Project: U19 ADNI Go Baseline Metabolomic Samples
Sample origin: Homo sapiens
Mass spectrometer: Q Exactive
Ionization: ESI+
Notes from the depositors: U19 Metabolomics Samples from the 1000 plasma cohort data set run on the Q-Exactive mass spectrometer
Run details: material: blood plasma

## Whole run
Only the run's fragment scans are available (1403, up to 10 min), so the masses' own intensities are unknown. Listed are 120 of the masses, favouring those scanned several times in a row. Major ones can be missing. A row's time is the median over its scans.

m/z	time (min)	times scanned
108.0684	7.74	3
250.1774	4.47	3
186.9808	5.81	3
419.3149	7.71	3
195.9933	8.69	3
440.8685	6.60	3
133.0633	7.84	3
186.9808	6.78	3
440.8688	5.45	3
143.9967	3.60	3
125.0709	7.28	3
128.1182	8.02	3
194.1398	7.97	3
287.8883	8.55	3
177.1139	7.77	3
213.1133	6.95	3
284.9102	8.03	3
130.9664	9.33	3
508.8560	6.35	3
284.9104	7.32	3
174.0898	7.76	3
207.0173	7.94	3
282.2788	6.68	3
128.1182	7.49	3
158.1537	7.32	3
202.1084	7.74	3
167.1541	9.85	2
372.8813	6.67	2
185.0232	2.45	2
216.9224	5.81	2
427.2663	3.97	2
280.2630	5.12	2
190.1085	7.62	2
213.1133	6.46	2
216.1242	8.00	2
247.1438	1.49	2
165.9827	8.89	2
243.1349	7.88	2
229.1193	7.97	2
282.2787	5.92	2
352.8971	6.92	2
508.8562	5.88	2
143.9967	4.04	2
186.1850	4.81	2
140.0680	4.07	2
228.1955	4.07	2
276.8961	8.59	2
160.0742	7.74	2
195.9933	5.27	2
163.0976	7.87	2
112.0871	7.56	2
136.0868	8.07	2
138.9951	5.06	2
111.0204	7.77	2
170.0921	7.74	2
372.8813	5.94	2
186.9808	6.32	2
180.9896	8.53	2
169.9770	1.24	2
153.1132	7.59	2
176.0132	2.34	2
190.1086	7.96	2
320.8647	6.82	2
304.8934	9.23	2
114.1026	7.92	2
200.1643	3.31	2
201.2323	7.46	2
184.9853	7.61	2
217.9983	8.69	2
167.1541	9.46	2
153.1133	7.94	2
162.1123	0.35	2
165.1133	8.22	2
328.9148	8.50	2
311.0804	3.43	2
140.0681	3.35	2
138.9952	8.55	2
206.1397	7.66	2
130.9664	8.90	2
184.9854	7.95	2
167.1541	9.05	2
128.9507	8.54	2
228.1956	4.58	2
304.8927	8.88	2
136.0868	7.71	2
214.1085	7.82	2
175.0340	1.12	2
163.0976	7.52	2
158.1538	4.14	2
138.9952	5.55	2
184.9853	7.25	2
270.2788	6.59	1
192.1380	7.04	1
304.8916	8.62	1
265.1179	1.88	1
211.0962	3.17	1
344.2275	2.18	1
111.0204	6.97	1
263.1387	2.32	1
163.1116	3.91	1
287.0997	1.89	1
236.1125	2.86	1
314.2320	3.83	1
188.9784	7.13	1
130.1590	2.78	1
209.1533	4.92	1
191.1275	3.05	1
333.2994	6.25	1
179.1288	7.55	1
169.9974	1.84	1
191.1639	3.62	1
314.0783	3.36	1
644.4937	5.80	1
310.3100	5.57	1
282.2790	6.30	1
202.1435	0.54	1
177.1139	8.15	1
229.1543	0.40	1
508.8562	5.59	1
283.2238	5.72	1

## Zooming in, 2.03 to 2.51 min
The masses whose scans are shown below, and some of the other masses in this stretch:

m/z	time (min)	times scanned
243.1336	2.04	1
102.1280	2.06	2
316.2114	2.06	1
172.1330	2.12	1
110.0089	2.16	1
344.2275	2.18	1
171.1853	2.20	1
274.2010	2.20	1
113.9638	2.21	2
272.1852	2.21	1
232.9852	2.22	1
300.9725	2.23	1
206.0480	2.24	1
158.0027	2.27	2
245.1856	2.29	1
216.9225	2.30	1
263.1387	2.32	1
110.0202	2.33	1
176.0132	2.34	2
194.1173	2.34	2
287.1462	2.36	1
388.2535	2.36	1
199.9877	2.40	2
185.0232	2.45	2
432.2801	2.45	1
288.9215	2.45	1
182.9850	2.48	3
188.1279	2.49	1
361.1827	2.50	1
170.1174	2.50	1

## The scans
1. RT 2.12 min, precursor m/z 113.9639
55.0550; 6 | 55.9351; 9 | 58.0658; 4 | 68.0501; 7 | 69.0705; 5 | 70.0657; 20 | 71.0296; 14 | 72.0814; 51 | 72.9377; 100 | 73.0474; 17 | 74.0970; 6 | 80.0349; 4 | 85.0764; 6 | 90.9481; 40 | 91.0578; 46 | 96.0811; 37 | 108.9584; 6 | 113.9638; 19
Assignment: Reads as iron adduct ion (FeC2H4NO+). This scan alone may not settle the call. (p = 0.95)

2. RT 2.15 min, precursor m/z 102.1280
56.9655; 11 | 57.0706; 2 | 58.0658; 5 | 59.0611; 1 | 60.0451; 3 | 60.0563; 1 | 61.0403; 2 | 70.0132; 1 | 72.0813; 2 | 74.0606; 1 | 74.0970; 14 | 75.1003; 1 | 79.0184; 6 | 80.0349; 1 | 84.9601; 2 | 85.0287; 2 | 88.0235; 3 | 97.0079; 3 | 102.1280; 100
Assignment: [M+H]+ of C6H15N; best candidate, uncertain: Triethylamine, CCN(CC)CC.

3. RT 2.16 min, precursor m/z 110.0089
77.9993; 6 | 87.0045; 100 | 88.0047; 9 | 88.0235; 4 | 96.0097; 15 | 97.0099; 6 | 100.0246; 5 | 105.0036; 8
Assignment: Reads as magnesium adduct ion (MgC3H4NO2+). (p = 0.94)

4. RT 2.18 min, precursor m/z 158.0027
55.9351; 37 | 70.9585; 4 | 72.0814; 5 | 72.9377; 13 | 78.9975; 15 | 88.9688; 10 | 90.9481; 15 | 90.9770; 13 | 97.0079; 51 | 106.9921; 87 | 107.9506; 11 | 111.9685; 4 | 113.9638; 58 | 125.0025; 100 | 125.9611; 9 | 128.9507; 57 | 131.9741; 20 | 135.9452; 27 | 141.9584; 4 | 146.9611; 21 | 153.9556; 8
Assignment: Reads as iron adduct ion (FeC5H10O2+). This scan alone may not settle the call. (p = 0.95)

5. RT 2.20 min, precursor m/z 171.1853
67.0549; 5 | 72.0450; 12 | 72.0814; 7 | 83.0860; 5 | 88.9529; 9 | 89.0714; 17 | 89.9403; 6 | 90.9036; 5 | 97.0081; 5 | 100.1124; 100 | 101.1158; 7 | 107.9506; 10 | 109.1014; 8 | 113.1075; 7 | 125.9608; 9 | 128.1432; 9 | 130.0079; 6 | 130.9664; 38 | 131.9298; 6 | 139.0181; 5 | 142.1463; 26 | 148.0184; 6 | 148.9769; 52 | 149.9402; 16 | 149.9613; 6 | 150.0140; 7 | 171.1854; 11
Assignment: Ion formula C10H23N2+; adduct and structure open. This scan alone may not settle the call.

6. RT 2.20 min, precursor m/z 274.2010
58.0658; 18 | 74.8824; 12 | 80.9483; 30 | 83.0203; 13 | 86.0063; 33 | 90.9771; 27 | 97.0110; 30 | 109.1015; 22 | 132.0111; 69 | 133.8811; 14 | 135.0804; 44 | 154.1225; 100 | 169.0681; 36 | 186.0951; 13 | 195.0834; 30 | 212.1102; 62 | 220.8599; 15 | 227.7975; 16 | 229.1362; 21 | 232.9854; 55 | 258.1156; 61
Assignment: Tentative composition C14H28NO4+. Some main peaks are unassigned, so the spectrum may be mixed.

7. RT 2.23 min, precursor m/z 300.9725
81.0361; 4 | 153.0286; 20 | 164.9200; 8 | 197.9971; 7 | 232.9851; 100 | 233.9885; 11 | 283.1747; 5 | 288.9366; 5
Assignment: Likely inorganic or metal-containing ion. (p = 0.80)

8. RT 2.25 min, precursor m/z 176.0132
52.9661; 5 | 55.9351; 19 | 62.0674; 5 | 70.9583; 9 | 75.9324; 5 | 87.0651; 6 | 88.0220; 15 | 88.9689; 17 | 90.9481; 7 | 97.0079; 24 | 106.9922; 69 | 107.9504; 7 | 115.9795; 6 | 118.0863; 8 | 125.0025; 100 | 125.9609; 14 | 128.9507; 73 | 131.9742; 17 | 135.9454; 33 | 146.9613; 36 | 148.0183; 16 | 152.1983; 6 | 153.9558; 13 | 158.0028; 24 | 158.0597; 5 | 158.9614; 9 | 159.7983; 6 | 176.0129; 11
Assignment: Likely inorganic or metal-containing ion. This scan alone may not settle the call. (p = 0.78)

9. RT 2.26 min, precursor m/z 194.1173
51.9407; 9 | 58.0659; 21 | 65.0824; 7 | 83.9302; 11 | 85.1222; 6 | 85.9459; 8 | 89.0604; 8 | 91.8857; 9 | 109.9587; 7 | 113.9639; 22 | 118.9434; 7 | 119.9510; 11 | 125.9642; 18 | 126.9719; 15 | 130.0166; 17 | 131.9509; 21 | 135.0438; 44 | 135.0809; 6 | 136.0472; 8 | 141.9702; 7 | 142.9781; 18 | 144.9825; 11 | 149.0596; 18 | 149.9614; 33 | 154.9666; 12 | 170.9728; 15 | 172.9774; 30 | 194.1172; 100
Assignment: Ion formula C11H16NO2+; adduct and structure open. This scan alone may not settle the call. Some main peaks are unassigned, so the spectrum may be mixed.

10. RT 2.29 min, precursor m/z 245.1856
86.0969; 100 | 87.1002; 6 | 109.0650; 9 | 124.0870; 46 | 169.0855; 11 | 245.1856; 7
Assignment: Tentatively Leucylleucine, CC(C)CC(N)C(=O)NC(CC(C)C)C(=O)O or a related isomer (C12H24N2O3, [M+H]+). (p = 0.50). Likely class: Carboxylic acids and derivatives.
Peak formulas, by exact mass: 86.0969 C5H12N+ (C7H13NO3 lost) | 109.0650 C7H9O+ | 245.1856 precursor

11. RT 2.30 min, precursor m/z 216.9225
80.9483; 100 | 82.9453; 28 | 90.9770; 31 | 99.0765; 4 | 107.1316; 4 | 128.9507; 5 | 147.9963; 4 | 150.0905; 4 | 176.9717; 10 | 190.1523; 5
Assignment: Reads as salt cluster ion (C2O2ClF3Na3+). (p = 0.97)

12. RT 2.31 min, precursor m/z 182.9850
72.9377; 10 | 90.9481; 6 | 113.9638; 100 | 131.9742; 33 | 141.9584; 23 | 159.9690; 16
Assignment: Likely inorganic or metal-containing ion. (p = 0.80)

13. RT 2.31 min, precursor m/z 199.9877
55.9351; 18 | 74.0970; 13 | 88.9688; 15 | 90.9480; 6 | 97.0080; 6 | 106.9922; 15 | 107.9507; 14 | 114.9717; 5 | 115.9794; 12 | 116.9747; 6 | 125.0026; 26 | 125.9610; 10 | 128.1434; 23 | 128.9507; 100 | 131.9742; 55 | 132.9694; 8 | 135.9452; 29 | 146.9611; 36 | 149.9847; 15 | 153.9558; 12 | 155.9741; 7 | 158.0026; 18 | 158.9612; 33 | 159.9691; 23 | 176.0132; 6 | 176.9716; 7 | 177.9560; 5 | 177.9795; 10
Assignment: Likely inorganic or metal-containing ion. (p = 0.80)

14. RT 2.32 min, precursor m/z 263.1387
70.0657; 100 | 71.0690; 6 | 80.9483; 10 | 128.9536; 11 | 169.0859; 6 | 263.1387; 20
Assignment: Likely Prolylyphenylalanine, O=C(O)C(Cc1ccccc1)NC(=O)C1CCCN1 or a close isomer (C14H18N2O3, [M+H]+). (p = 0.76). Likely class: Carboxylic acids and derivatives.
Peak formulas, by exact mass: 70.0657 C4H8N+ (C10H11NO3 lost) | 169.0859 C9H13O3+ (C5H6N2 lost) | 263.1387 precursor

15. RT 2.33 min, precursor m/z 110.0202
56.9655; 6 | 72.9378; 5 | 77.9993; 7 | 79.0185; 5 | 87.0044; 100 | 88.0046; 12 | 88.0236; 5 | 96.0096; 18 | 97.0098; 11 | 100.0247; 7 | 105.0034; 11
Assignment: Likely inorganic or metal-containing ion. (p = 0.91)

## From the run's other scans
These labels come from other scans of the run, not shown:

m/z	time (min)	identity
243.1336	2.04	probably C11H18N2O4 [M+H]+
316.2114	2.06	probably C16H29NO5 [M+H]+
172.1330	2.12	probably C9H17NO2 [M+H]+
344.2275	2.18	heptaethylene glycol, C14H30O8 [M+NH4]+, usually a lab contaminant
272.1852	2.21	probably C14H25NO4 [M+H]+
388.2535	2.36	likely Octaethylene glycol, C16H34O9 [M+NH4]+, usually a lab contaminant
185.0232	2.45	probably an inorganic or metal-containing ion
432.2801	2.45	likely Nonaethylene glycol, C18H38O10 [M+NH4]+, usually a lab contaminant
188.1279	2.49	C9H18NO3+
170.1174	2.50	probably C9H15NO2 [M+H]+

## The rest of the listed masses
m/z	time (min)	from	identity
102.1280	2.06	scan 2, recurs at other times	tentatively Triethylamine, C6H15N [M+H]+, usually a lab contaminant (perhaps background, or a peak's tail)
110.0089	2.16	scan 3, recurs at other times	probably a magnesium adduct ion (perhaps background, or a peak's tail)
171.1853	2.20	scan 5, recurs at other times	probably C10H23N2+ (perhaps background, or a peak's tail)
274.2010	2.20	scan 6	tentatively C14H28NO4+ (the spectrum may be mixed)
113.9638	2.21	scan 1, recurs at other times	probably an iron adduct ion (perhaps background, or a peak's tail)
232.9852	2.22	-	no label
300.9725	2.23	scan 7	probably an inorganic or metal-containing ion
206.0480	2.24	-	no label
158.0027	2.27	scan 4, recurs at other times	probably an iron adduct ion (perhaps background, or a peak's tail)
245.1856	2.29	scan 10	tentatively Leucylleucine or an isomer, C12H24N2O3 [M+H]+
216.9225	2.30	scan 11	probably a salt cluster ion
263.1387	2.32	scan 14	likely Prolylyphenylalanine or an isomer, C14H18N2O3 [M+H]+
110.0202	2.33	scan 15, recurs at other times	probably an inorganic or metal-containing ion (perhaps background, or a peak's tail)
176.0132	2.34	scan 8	probably an inorganic or metal-containing ion
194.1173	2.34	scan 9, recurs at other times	probably C11H16NO2+ (the spectrum may be mixed) (perhaps background, or a peak's tail)
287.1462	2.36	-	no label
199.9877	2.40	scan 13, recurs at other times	probably an inorganic or metal-containing ion (perhaps background, or a peak's tail)
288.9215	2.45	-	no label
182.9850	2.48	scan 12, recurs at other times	probably an inorganic or metal-containing ion (perhaps background, or a peak's tail)
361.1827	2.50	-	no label